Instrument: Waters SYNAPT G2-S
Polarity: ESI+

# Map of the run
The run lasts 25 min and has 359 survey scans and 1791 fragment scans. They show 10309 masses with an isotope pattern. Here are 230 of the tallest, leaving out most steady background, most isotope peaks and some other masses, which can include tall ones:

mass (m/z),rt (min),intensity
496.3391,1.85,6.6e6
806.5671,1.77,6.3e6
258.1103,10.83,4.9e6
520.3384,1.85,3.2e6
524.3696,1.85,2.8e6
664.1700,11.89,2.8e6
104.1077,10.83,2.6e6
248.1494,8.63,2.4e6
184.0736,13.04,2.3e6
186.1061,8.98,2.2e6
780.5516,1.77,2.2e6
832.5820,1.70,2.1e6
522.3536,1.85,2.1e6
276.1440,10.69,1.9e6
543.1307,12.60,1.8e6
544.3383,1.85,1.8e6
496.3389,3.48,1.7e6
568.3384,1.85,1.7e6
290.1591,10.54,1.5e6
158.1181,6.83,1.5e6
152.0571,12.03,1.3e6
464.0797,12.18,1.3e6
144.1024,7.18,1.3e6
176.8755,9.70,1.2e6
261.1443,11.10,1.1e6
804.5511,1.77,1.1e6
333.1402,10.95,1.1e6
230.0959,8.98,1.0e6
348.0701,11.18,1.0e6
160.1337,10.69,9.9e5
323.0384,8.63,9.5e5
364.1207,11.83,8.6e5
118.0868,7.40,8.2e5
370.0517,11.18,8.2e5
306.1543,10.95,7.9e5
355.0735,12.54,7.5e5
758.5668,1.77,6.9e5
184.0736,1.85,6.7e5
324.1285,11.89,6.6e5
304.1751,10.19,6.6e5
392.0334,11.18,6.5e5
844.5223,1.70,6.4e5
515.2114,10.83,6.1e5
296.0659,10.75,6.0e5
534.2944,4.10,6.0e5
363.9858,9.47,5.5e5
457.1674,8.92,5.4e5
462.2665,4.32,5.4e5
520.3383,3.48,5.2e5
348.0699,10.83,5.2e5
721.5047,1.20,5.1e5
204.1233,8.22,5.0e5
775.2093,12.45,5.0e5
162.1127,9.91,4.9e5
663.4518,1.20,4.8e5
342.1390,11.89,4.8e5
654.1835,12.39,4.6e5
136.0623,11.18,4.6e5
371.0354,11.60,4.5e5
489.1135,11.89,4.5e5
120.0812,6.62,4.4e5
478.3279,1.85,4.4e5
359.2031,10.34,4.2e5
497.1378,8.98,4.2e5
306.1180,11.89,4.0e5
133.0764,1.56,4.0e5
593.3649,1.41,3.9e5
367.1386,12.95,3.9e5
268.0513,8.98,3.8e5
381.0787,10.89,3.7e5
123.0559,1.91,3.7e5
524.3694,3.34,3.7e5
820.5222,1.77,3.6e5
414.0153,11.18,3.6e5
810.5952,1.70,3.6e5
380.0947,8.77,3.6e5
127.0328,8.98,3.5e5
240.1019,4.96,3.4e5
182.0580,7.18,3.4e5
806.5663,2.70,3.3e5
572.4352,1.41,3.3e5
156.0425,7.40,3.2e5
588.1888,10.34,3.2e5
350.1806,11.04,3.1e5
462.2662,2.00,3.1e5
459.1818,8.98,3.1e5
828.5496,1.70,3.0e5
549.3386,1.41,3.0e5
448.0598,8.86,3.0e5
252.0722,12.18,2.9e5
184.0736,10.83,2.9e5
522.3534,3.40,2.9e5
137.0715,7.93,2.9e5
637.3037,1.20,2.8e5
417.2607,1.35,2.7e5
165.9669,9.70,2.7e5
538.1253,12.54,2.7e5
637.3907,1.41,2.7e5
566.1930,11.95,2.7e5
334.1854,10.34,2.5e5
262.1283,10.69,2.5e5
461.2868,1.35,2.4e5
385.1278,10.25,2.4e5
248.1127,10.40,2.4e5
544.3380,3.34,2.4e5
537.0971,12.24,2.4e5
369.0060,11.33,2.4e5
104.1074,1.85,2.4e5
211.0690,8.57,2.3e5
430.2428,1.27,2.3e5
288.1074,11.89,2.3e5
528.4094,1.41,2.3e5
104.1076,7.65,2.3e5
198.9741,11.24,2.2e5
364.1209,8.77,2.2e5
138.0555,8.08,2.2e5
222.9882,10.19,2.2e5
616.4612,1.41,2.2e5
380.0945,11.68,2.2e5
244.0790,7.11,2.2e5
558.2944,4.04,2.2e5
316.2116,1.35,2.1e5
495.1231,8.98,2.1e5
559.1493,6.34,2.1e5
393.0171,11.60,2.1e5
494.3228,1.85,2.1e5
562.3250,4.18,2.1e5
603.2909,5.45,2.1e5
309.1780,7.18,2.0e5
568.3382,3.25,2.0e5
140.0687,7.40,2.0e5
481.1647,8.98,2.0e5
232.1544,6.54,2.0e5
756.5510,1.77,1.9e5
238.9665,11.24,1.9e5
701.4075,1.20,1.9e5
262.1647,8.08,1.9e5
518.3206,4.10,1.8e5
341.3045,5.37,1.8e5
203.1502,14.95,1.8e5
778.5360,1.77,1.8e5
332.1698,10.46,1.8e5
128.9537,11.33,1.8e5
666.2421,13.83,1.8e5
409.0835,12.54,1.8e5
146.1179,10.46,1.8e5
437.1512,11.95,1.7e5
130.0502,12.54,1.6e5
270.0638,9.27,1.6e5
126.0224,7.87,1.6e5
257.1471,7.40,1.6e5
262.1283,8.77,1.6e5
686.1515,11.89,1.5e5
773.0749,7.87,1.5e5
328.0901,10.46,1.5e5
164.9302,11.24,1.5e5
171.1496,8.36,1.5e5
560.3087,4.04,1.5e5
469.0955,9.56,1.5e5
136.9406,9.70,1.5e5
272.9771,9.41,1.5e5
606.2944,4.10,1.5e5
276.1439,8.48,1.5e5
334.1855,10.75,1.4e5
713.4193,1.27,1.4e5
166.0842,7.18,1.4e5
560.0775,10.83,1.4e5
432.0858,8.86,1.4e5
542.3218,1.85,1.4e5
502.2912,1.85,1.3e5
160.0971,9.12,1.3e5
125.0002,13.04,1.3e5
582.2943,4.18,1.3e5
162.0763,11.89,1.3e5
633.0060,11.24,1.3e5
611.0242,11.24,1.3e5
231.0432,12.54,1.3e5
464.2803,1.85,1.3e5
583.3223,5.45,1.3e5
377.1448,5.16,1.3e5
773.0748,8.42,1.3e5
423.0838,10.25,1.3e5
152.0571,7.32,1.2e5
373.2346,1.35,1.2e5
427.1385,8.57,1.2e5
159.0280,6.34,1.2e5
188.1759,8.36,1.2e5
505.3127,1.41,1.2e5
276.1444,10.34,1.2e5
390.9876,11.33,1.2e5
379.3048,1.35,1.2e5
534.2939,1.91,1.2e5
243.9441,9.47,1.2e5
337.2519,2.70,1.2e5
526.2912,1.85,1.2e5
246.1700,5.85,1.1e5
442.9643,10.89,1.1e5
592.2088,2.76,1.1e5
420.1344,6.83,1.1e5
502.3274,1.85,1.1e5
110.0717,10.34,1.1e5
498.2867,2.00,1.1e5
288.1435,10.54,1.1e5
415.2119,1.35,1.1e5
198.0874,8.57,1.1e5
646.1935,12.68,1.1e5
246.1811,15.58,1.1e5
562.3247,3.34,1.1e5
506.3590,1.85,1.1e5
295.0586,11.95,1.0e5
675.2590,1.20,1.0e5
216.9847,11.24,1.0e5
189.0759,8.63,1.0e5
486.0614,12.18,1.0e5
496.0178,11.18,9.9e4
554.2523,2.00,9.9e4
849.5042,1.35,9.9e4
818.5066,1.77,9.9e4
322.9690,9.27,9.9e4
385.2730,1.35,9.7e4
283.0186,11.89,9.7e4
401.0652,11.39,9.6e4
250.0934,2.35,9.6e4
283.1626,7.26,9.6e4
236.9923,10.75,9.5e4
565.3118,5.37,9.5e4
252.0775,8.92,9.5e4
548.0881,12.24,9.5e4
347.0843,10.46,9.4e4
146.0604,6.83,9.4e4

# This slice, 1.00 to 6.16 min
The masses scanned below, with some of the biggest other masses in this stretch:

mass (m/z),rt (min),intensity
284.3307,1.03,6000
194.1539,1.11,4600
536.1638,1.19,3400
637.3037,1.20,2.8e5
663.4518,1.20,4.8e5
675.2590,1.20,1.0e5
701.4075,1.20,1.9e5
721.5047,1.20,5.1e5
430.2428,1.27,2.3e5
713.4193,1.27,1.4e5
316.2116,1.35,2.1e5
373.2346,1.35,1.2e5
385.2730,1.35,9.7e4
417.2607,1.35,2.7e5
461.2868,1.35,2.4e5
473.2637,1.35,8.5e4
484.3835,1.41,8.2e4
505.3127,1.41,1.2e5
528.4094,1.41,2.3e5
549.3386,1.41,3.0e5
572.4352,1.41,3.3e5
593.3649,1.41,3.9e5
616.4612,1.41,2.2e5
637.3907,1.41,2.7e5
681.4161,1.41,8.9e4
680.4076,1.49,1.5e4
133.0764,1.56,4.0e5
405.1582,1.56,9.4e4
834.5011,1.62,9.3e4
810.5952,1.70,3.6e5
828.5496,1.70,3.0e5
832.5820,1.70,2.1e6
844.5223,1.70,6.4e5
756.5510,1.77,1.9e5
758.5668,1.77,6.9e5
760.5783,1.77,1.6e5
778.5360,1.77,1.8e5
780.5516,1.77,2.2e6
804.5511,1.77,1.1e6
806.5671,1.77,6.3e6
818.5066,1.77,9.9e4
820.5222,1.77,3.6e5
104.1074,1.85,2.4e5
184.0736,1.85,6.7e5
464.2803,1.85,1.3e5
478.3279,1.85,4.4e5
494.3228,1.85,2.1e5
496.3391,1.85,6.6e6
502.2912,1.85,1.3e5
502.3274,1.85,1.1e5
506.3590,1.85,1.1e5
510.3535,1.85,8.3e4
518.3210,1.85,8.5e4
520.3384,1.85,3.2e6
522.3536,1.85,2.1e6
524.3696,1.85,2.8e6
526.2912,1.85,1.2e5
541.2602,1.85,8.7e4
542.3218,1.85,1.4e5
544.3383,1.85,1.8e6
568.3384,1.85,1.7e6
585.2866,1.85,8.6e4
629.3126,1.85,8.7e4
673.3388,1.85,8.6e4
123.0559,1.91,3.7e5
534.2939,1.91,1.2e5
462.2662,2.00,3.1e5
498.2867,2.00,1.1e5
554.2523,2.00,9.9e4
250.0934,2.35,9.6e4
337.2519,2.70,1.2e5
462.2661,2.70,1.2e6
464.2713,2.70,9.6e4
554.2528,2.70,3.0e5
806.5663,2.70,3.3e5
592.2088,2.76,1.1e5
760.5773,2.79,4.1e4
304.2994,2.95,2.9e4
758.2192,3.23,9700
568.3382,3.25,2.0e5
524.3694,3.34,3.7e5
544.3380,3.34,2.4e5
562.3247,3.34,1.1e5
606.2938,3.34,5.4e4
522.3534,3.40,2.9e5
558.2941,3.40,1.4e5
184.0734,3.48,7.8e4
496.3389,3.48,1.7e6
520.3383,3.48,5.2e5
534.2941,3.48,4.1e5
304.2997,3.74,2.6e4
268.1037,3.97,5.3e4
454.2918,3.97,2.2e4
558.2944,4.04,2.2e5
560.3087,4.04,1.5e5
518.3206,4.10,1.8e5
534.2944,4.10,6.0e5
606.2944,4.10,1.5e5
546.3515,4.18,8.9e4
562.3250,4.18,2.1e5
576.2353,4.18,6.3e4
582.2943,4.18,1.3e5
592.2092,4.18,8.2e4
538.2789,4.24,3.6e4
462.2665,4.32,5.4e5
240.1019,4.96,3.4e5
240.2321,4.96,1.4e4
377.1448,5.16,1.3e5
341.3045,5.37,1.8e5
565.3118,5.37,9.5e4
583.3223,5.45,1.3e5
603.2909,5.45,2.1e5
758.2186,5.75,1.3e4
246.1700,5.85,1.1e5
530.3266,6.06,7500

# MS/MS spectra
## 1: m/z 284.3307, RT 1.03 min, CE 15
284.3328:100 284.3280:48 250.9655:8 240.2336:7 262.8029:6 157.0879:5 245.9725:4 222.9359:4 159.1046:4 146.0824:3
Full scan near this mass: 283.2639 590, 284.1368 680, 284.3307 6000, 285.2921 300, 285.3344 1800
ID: Best ion formula, uncertain: C19H42N+.

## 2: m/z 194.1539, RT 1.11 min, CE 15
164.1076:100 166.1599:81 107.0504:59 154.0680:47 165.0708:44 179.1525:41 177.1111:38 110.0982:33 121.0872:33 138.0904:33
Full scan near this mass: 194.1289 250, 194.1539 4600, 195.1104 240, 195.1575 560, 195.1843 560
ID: Best ion formula, uncertain: C12H20NO+. Some main peaks are unassigned, so the spectrum may be mixed.

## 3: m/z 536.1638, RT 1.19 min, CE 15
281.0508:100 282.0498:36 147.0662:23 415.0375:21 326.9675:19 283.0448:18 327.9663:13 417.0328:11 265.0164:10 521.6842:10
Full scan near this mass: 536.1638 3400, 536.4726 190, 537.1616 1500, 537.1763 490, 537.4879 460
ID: Reads as siloxane background ion. A better scan would help confirm this. (p = 0.93)

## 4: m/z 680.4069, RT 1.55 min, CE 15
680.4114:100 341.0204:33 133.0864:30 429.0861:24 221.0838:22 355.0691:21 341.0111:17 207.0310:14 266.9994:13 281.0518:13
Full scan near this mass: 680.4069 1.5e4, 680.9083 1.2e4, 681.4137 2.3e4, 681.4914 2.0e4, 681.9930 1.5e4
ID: Fragments with one fitting formula: 133.0864 C6H13O3+. The spectrum may be mixed.

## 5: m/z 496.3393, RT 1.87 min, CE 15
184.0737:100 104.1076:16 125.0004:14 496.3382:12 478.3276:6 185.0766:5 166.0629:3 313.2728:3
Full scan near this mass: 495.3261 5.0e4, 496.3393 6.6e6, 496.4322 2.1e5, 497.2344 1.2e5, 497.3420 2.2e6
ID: [M+H]+ of LPC 16:0, C24H50NO7P (rule-based lipid annotation). The spectrum gives chain length, not branching or attachment site.
Fragment ions: 104.1076: C5H14NO+; 125.0004: C2H6O4P+; 184.0737: C5H15NO4P+; 496.3382: C24H51NO7P+ precursor

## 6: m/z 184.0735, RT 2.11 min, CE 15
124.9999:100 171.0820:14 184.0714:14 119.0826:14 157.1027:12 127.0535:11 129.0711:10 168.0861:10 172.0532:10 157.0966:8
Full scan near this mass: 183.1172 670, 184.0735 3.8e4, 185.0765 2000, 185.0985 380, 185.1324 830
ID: This mass peaks at the same time as that of scan 5, which has this ion among its fragments, so it may be a piece formed before the scan. Without that clue: The ion is C5H15NO4P+. A better scan would help confirm this. (p = 0.98).
Fragment ions: 124.9999: C2H6O4P+ loss of C3H9N

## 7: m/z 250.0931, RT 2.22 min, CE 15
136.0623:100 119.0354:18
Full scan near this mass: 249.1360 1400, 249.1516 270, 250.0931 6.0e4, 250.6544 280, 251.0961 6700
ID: The ion is C10H12N5O3+. A better scan would help confirm this. (p = 0.98).
Fragment ions: 119.0354: C5H3N4+; 136.0623: C5H6N5+

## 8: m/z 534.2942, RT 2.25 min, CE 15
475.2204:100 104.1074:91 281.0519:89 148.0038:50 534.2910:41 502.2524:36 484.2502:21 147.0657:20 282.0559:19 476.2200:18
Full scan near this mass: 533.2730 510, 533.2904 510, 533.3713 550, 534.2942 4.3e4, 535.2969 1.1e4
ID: This mass peaks at the same time as that of scan 5, and the two masses fit one molecule, C24H50NO7P, as [M+H]+ there and [M+K]+ here. The ion is then C24H50KNO7P+.

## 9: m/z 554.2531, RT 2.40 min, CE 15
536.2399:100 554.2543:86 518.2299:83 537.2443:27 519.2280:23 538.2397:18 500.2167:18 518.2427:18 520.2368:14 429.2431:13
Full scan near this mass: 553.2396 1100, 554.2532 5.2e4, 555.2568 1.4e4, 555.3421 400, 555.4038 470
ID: Best ion formula, uncertain: C26H45KNO7S+. Another ion of the same compound would help confirm this.

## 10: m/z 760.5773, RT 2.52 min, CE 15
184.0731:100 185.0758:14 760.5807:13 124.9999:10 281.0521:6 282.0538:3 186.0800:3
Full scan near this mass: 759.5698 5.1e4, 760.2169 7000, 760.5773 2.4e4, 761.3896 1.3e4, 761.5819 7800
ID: Probably PC 34:2, C42H80NO8P, as [M+H]+. What was isolated is the M+2 isotope of that ion. (p = 0.79)

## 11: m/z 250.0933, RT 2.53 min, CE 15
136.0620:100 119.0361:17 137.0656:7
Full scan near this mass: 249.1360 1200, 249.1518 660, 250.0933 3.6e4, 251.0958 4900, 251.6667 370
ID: The ion is C10H12N5O3+. A better scan would help confirm this. (p = 0.97).
Fragment ions: 119.0361: C5H3N4+; 136.0620: C5H6N5+

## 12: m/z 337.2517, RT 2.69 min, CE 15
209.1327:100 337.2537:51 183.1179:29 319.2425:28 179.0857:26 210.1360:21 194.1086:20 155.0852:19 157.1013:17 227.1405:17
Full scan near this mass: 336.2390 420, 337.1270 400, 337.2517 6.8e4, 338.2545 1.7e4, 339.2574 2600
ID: Best ion formula, uncertain: C24H33O+. Possibly formed in the source. (p = 0.76).
Fragment ions: 155.0852: C12H11+; 157.1013: C12H13+; 179.0857: C14H11+; 183.1179: C14H15+; 209.1327: C16H17+; 319.2425: C24H31+ loss of H2O; 337.2537: C24H33O+ precursor

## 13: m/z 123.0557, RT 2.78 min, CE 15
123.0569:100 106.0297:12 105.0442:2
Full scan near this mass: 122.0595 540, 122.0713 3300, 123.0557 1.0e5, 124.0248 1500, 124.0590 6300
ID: Likely formula C6H6N2O ([M+H]+, ion C6H7N2O+). (p = 0.80).
Fragment ions: 105.0442: C6H5N2+ loss of H2O; 106.0297: C6H4NO+ loss of NH3; 123.0569: C6H7N2O+ precursor

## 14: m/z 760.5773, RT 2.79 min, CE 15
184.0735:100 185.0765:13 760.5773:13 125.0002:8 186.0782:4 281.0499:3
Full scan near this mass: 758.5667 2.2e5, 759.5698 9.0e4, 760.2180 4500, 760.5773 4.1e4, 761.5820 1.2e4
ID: Probably PC 34:2, C42H80NO8P, as [M+H]+. What was isolated is the M+2 isotope of that ion. (p = 0.86)

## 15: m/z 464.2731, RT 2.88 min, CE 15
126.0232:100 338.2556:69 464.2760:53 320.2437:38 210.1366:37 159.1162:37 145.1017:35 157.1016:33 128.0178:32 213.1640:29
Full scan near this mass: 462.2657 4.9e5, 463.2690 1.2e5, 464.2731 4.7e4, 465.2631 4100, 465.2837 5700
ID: Best ion formula, uncertain: C28H38N3OS+. A better scan would help confirm this.

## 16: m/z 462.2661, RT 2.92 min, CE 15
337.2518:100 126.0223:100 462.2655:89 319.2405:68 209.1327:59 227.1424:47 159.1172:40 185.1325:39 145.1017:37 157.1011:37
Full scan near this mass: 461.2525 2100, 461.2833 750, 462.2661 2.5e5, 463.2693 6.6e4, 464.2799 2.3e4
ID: Fragments with one fitting formula: 159.1172 C12H15+, 157.1011 C12H13+, 145.1017 C11H13+.

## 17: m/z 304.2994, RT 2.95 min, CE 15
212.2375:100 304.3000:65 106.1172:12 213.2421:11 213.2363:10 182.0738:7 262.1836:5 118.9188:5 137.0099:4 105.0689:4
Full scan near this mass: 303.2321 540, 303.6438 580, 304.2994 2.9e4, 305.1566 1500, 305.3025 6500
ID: Candidate ion formulas, none certain: C21H38N+, score 0.12.

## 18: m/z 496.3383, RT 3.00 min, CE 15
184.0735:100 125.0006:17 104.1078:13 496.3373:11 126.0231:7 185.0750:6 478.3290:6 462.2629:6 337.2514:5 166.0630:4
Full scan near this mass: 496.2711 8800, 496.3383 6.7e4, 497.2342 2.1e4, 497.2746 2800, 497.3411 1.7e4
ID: LPC 16:0, C24H50NO7P, [M+H]+; lysophosphatidylcholine by its class-specific fragments. The spectrum gives chain length, not branching or attachment site.
Fragment ions: 104.1078: C5H14NO+; 125.0006: C2H6O4P+; 166.0630: C5H13NO3P+; 184.0735: C5H15NO4P+; 337.2514: C17H38O4P+; 478.3290: C24H49NO6P+ loss of H2O; 496.3373: C24H51NO7P+ precursor

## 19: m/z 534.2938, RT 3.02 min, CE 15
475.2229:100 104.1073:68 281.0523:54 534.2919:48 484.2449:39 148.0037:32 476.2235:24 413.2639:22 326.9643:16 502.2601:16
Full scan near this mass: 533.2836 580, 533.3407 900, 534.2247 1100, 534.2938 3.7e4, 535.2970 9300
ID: Appears at about the same time as scan 18, and together they fit one molecule, C24H50NO7P, as [M+H]+ there and [M+K]+ here. The ion is then C24H50KNO7P+.

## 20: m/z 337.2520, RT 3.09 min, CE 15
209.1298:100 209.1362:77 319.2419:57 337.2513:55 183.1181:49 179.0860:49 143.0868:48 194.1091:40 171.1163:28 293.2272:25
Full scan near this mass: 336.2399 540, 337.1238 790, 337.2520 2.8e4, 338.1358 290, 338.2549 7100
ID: Not annotated.

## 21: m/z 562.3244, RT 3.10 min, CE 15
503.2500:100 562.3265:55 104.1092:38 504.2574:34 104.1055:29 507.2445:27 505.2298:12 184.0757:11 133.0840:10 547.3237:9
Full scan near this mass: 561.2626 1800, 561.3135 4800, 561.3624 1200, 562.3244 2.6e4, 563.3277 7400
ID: Best ion formula, uncertain: C26H54KNO7P+. Another ion of the same compound would help confirm this.

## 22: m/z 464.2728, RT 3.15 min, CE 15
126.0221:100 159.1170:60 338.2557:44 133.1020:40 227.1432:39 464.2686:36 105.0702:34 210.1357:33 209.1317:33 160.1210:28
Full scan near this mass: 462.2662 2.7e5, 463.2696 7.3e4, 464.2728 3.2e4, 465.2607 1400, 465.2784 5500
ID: Fragments with one fitting formula: 159.1170 C12H15+, 133.1020 C10H13+, 105.0702 C8H9+.

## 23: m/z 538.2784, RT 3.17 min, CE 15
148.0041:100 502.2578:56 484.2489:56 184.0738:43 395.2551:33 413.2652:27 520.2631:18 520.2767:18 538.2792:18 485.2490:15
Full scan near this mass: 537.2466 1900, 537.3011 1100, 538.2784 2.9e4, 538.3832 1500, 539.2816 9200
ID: Mass differences fit 3 H2O to 484.2489.

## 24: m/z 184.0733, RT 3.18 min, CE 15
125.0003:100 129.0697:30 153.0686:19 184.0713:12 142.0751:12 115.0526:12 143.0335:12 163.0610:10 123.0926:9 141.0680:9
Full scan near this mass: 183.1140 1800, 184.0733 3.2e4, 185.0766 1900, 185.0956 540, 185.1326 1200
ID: Best ion formula, uncertain: C5H15NO4P+. A better scan would help confirm this. (p = 0.74).
Candidates for C5H14NO4P [M+H]+, with the chance of each: Phosphocholine, C[N+](C)(C)CCOP(=O)([O-])O: 18%; none of these: 82%
Fragment ions: 125.0003: C2H6O4P+ loss of C3H9N; 141.0680: C4H14O3P+ loss of HNCO

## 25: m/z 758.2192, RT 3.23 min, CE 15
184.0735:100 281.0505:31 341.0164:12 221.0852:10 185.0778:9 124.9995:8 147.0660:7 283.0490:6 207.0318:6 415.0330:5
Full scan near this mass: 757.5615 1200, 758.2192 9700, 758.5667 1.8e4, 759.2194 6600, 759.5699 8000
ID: Reads as siloxane background ion. A better scan would help confirm this. (p = 0.93) The spectrum may be mixed.

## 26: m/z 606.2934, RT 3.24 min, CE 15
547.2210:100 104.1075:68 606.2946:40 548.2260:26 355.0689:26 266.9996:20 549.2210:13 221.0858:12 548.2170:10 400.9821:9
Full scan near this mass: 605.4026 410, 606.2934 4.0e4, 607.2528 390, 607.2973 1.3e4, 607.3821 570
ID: The ion is C30H50KNO7P+. Another ion of the same compound would help confirm this.

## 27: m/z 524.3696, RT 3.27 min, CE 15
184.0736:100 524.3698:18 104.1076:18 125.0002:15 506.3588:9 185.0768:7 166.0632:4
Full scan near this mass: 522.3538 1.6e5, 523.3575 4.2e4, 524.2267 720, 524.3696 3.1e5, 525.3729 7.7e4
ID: lysophosphatidylcholine; LPC 18:0; C26H54NO7P; [M+H]+. Branching and the place of the chain on the backbone are not determined.
Fragment ions: 104.1076: C5H14NO+; 125.0002: C2H6O4P+; 184.0736: C5H15NO4P+; 524.3698: C26H55NO7P+ precursor

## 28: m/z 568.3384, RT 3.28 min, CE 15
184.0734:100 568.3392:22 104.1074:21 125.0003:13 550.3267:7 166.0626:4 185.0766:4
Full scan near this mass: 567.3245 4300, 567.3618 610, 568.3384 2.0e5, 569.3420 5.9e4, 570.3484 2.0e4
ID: Lipid: LPC 22:6 (C30H50NO7P, [M+H]+). Double-bond position and branching are not determined.
Fragment ions: 104.1074: C5H14NO+; 125.0003: C2H6O4P+; 166.0626: C5H13NO3P+; 184.0734: C5H15NO4P+; 568.3392: C30H51NO7P+ precursor

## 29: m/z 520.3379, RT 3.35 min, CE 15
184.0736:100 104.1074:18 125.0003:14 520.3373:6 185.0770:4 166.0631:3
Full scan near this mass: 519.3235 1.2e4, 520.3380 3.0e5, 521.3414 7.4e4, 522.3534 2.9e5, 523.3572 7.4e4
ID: Lipid: LPC 18:2 (C26H50NO7P, [M+H]+).
Fragment ions: 104.1074: C5H14NO+; 125.0003: C2H6O4P+; 184.0736: C5H15NO4P+; 520.3373: C26H51NO7P+ precursor

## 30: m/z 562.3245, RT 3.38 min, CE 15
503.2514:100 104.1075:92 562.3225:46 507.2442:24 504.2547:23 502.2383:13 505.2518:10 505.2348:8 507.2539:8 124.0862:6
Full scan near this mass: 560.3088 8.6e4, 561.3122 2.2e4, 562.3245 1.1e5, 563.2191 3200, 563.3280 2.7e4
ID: Elutes with scan 27, and the two masses fit one molecule, C26H54NO7P, as [M+H]+ there and [M+K]+ here. So this ion is probably C26H54KNO7P+.

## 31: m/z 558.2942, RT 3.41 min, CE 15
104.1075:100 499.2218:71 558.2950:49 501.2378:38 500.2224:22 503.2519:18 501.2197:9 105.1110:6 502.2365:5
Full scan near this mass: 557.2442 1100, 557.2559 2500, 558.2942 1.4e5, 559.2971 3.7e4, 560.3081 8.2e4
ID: Appears at about the same time as scan 29, and together they fit one molecule, C26H50NO7P, as [M+H]+ there and [M+K]+ here. A weak lead: LPC 18:2, C26H50NO7P, [M+K]+. (p = 0.66).
Fragment ions: 104.1075: C5H14NO+; 499.2218: C23H41KO7P+ loss of C3H9N; 501.2378: C23H43KO7P+ loss of C3H7N; 502.2365: C22H42KNO7P+ loss of C4H8; 558.2950: C26H50KNO7P+ precursor

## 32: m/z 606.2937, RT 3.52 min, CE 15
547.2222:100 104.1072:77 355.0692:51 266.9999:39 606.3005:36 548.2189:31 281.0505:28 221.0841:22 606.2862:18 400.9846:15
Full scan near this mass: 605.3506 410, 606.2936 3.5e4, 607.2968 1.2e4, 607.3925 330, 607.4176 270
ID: This mass peaks at the same time as that of scan 28, and together they fit one molecule, C30H50NO7P, as [M+H]+ there and [M+K]+ here. Going by this scan only: Mass differences fit C3H9N to 547.2222. Fragments with one fitting formula: 104.1072 C5H14NO+.

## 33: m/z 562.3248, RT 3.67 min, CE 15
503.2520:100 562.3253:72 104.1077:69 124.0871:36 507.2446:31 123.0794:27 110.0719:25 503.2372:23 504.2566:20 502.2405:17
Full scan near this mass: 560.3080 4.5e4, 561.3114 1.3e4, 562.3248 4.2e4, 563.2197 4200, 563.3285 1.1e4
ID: This mass peaks at the same time as that of scan 27, and the two masses fit one molecule, C26H54NO7P, as [M+H]+ there and [M+K]+ here. From this scan alone: Fragments with one fitting formula: 124.0871 C6H10N3+, 104.1077 C5H14NO+.

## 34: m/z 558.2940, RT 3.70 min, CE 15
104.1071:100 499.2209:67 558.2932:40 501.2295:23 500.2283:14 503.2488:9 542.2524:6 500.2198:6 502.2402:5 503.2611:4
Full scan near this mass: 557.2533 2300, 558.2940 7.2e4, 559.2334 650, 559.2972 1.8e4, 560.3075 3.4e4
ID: This mass peaks at the same time as that of scan 29, and the two masses fit one molecule, C26H50NO7P, as [M+H]+ there and [M+K]+ here. The ion is then C26H50KNO7P+.

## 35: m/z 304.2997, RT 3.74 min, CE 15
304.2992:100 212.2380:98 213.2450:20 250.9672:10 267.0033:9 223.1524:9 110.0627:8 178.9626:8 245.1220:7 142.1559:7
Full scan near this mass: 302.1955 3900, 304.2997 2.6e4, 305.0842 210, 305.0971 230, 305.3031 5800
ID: [M]+ of C21H38N; a weak lead is Benzododecinium, CCCCCCCCCCCC[N+](C)(C)Cc1ccccc1 or something close to it. (p = 0.58). Class: Benzene and substituted derivatives.
Fragment ions: 212.2380: C14H30N+ loss of C7H8; 304.2992: C21H38N+ precursor

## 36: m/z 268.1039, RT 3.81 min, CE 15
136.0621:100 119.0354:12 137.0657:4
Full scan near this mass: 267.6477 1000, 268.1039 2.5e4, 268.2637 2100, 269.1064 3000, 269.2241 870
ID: Tentatively Adenosine, Nc1ncnc2c1ncn2C1OC(CO)C(O)C1O (C10H13N5O4, [M+H]+). (p = 0.56).
Candidates for C10H13N5O4 [M+H]+, with the chance of each: Adenosine, Nc1ncnc2c1ncn2C1OC(CO)C(O)C1O: 56%; none of these: 44%
Fragment ions: 119.0354: C5H3N4+; 136.0621: C5H6N5+

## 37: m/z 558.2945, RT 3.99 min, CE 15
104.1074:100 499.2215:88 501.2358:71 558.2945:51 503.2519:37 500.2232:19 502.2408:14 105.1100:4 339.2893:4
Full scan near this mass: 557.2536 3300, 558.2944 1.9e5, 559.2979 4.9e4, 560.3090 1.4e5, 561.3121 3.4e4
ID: Probably LPC 18:2, C26H50NO7P, as [M+K]+. Another ion of the same compound would help confirm this. (p = 0.79).
Fragment ions: 104.1074: C5H14NO+; 499.2215: C23H41KO7P+ loss of C3H9N; 558.2945: C26H50KNO7P+ precursor

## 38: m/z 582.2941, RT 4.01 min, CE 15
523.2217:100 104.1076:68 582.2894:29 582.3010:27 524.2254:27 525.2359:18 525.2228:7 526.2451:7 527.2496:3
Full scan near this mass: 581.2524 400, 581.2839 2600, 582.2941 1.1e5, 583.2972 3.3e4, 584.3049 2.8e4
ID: Best ion formula, uncertain: C28H50KNO7P+. (p = 0.58).
Fragment ions: 104.1076: C5H14NO+; 523.2217: C25H41KO7P+ loss of C3H9N; 582.3010: C28H50KNO7P+ precursor

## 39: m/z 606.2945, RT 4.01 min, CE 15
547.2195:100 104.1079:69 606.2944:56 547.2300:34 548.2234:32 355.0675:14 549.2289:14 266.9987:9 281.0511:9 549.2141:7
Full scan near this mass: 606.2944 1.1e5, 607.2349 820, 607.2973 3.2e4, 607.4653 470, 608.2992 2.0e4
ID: Best ion formula, uncertain: C30H50KNO7P+. Another ion of the same compound would help confirm this.

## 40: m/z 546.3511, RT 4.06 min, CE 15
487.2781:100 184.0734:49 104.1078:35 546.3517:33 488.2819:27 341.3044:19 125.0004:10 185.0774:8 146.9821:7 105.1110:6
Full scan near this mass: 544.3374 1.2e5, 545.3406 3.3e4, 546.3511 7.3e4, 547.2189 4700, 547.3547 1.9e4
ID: The ion is C28H53NO7P+. A better scan would help confirm this.

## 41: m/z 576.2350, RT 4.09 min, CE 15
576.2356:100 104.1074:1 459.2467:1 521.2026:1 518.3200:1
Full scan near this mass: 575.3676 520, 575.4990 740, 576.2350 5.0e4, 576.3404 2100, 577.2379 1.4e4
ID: Best ion formula, uncertain: C26H44KNNaO7S+. Another ion of the same compound would help confirm this.

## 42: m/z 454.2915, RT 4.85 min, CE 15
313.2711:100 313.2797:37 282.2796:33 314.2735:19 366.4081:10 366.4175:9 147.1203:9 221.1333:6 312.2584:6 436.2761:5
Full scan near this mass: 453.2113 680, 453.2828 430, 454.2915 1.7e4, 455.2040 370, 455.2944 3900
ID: The ion is C21H45NO7P+.

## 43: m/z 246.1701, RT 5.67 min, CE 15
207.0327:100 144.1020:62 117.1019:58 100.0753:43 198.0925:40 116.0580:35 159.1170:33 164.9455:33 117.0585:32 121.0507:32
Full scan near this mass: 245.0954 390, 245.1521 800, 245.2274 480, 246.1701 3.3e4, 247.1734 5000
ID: Best ion formula, uncertain: C12H24NO4+. A better scan would help confirm this. Some main peaks are unassigned, so the spectrum may be mixed.

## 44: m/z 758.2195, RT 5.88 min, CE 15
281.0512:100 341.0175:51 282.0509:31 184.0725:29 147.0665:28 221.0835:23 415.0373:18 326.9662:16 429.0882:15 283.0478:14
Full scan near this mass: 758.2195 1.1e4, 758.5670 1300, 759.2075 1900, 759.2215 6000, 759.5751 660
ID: Reads as siloxane background ion. (p = 0.95)

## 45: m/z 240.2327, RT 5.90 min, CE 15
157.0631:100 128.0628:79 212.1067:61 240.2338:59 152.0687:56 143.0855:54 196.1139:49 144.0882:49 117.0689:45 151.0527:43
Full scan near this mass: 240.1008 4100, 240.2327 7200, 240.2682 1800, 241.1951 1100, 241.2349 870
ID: No annotation. The spectrum may be mixed.

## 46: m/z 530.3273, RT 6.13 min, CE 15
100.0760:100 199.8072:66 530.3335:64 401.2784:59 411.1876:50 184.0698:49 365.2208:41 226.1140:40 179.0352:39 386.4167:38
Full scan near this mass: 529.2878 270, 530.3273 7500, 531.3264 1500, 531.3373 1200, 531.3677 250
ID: Fragments with one fitting formula: 100.0760 C5H10NO+.

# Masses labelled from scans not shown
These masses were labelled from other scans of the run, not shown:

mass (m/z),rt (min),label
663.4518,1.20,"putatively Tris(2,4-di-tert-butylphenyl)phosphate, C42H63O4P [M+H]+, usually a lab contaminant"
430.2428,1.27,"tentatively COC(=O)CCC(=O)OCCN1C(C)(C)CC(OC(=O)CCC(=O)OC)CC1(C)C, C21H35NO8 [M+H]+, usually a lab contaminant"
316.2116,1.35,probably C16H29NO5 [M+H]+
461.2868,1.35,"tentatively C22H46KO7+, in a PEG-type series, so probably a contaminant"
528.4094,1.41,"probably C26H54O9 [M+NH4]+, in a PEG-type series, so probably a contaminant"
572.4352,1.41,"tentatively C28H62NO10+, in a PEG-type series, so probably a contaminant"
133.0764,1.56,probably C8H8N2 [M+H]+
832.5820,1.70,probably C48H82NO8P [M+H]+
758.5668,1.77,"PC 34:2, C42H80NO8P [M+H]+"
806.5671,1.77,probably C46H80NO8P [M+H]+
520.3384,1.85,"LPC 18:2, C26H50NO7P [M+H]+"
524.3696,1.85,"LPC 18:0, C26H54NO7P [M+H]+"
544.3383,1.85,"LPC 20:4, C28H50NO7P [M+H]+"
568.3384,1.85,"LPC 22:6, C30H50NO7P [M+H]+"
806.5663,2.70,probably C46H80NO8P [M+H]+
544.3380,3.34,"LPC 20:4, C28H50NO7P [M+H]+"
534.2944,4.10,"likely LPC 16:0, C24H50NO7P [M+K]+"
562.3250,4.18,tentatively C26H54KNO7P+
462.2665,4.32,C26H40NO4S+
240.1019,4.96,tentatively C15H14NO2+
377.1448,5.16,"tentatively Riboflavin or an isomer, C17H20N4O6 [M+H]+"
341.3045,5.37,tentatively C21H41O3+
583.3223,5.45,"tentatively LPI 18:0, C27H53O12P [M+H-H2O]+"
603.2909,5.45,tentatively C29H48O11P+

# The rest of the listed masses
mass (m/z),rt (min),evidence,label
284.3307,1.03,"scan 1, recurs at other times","tentatively C19H42N+ (perhaps background, or a peak's tail)"
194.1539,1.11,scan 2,tentatively C12H20NO+ (the spectrum may be mixed)
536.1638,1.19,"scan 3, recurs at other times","probably a siloxane background ion (perhaps background, or a peak's tail)"
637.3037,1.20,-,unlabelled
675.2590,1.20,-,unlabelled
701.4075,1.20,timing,"probably [M+K]+ of the molecule that gives 663.4518 (putatively Tris(2,4-di-tert-butylphenyl)phosphate), usually a lab contaminant"
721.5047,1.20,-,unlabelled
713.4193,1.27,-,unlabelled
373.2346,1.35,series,"probably a PEG-type polymer or detergent, one of a series 44.026 Da apart in neutral mass"
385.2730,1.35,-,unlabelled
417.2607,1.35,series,"probably a PEG-type polymer or detergent, one of a series 44.026 Da apart in neutral mass"
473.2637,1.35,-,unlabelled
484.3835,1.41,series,"probably a PEG-type polymer or detergent, one of a series 44.026 Da apart in neutral mass"
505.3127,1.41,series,"probably a PEG-type polymer or detergent, one of a series 44.026 Da apart in neutral mass"
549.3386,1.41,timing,"probably [M+K]+ of the molecule that gives 528.4094 (C26H54O9), in a PEG-type series, so probably a contaminant"
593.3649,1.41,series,"probably a PEG-type polymer or detergent, one of a series 44.026 Da apart in neutral mass"
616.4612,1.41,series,"probably a PEG-type polymer or detergent, one of a series 44.026 Da apart in neutral mass"
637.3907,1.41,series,"probably a PEG-type polymer or detergent, one of a series 44.026 Da apart in neutral mass"
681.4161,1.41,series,"probably a PEG-type polymer or detergent, one of a series 44.026 Da apart in neutral mass"
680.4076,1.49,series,"probably a PEG-type polymer or detergent, one of a series 44.026 Da apart in neutral mass"
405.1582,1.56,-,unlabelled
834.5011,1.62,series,"probably a PEG-type polymer or detergent, one of a series 44.026 Da apart in neutral mass"
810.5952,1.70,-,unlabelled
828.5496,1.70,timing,probably [M+Na]+ of the molecule that gives 806.5671 (C46H80NO8P)
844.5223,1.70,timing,probably [M+K]+ of the molecule that gives 806.5671 (C46H80NO8P)
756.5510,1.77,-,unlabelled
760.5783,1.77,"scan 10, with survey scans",probably an isotope peak of 758.5668
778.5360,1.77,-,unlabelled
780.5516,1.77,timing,probably [M+Na]+ of the molecule that gives 758.5668 (PC 34:2)
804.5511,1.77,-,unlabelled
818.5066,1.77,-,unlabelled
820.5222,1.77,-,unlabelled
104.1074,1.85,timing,probably an in-source fragment of the molecule that gives 496.3391 (LPC 16:0)
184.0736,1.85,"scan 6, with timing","C5H15NO4P+, probably an in-source fragment of the molecule that gives 496.3391 (LPC 16:0)"
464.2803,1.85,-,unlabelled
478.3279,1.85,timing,probably [M+H-H2O]+ of the molecule that gives 496.3391 (LPC 16:0)
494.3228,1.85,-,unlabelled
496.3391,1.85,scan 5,"LPC 16:0, C24H50NO7P [M+H]+"
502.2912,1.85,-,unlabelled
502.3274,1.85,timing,probably [M+H-H2O]+ of the molecule that gives 520.3384 (LPC 18:2)
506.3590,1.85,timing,probably [M+H-H2O]+ of the molecule that gives 524.3696 (LPC 18:0)
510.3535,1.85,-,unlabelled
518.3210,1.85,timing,probably [M+Na]+ of the molecule that gives 496.3391 (LPC 16:0)
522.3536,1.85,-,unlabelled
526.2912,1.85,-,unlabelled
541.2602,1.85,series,"probably a PEG-type polymer or detergent, one of a series 44.026 Da apart in neutral mass"
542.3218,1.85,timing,probably [M+Na]+ of the molecule that gives 520.3384 (LPC 18:2)
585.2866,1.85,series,"probably a PEG-type polymer or detergent, one of a series 44.026 Da apart in neutral mass"
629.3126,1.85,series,"probably a PEG-type polymer or detergent, one of a series 44.026 Da apart in neutral mass"
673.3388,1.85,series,"probably a PEG-type polymer or detergent, one of a series 44.026 Da apart in neutral mass"
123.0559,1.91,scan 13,probably C6H6N2O [M+H]+
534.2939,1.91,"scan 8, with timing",probably [M+K]+ of the molecule that gives 496.3391 (LPC 16:0)
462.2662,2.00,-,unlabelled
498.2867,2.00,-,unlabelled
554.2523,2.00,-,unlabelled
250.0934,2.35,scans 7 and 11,probably C10H12N5O3+
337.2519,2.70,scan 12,tentatively C24H33O+
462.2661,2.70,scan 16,unlabelled
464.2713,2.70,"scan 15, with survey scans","probably an isotope peak of 462.2661, and not the ion that its scan alone suggests"
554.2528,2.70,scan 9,tentatively C26H45KNO7S+
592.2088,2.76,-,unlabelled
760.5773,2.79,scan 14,perhaps an isotope peak of C42H81NO8P+
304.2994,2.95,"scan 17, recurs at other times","unlabelled (perhaps background, or a peak's tail)"
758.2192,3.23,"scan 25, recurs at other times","probably a siloxane background ion (perhaps background, or a peak's tail)"
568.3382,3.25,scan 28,"LPC 22:6, C30H50NO7P [M+H]+"
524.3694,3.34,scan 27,"LPC 18:0, C26H54NO7P [M+H]+"
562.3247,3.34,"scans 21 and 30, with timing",probably [M+K]+ of the molecule that gives 524.3694 (LPC 18:0)
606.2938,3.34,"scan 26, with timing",probably [M+K]+ of the molecule that gives 568.3382 (LPC 22:6)
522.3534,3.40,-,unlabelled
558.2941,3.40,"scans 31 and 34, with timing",probably [M+K]+ of the molecule that gives 520.3383 (LPC 18:2)
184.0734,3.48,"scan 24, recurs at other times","tentatively C5H15NO4P+ (perhaps background, or a peak's tail)"
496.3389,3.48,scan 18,"LPC 16:0, C24H50NO7P [M+H]+"
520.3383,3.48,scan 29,"LPC 18:2, C26H50NO7P [M+H]+"
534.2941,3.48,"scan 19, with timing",probably [M+K]+ of the molecule that gives 496.3389 (LPC 16:0)
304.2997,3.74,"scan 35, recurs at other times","tentatively Benzododecinium or an isomer, C21H38N [M]+, usually a lab contaminant (perhaps background, or a peak's tail)"
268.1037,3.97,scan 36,"tentatively Adenosine, C10H13N5O4 [M+H]+"
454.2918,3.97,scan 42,probably C21H45NO7P+
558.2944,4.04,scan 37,"likely LPC 18:2, C26H50NO7P [M+K]+"
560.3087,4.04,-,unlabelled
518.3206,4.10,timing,probably [M+Na]+ of the molecule that gives 534.2944 (likely LPC 16:0)
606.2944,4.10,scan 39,tentatively C30H50KNO7P+
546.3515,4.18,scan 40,probably C28H53NO7P+
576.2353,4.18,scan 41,tentatively C26H44KNNaO7S+
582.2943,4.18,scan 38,tentatively C28H50KNO7P+
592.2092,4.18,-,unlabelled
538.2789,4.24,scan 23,unlabelled
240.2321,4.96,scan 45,unlabelled
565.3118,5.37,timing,probably [M+H-2H2O]+ of the molecule that gives 583.3223 (tentatively LPI 18:0)
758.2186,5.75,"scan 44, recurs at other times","probably a siloxane background ion (perhaps background, or a peak's tail)"
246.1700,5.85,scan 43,tentatively C12H24NO4+ (the spectrum may be mixed)
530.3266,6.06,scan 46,unlabelled

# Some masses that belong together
- At 1.20 min, 2 masses probably come from one molecule, putatively Tris(2,4-di-tert-butylphenyl)phosphate (C42H63O4P), usually a lab contaminant: 663.4518 [M+H]+ and 701.4075 [M+K]+.
- At 1.41 min, 2 masses probably come from one molecule, C26H54O9, in a PEG-type series, so probably a contaminant: 528.4094 [M+NH4]+ and 549.3386 [M+K]+.
- At 1.77 min, 2 masses probably come from one molecule, PC 34:2 (C42H80NO8P): 758.5668 [M+H]+ and 780.5516 [M+Na]+.
- At 1.77 min, 3 masses probably come from one molecule, C46H80NO8P: 806.5671 [M+H]+, 828.5496 [M+Na]+ and 844.5223 [M+K]+.
- At 1.85 min, 6 masses probably come from one molecule, LPC 16:0 (C24H50NO7P): 496.3391 [M+H]+, 518.3210 [M+Na]+, 534.2939 [M+K]+, 478.3279 [M+H-H2O]+, 104.1074 fragment and 184.0736 fragment.
- At 1.85 min, 3 masses probably come from one molecule, LPC 18:2 (C26H50NO7P): 520.3384 [M+H]+, 542.3218 [M+Na]+ and 502.3274 [M+H-H2O]+.
- At 1.85 min, 2 masses probably come from one molecule, LPC 18:0 (C26H54NO7P): 524.3696 [M+H]+ and 506.3590 [M+H-H2O]+.
- At 3.25 min, 2 masses probably come from one molecule, LPC 22:6 (C30H50NO7P): 568.3382 [M+H]+ and 606.2938 [M+K]+.
- At 3.34 min, 2 masses probably come from one molecule, LPC 18:0 (C26H54NO7P): 524.3694 [M+H]+ and 562.3247 [M+K]+.
- At 3.48 min, 2 masses probably come from one molecule, LPC 16:0 (C24H50NO7P): 496.3389 [M+H]+ and 534.2941 [M+K]+.
- At 3.48 min, 2 masses probably come from one molecule, LPC 18:2 (C26H50NO7P): 520.3383 [M+H]+ and 558.2941 [M+K]+.
- At 4.10 min, 2 masses probably come from one molecule, likely LPC 16:0 (C24H50NO7P): 534.2944 [M+K]+ and 518.3206 [M+Na]+.
- At 5.45 min, 2 masses probably come from one molecule, tentatively LPI 18:0 (C27H53O12P): 583.3223 [M+H-H2O]+ and 565.3118 [M+H-2H2O]+.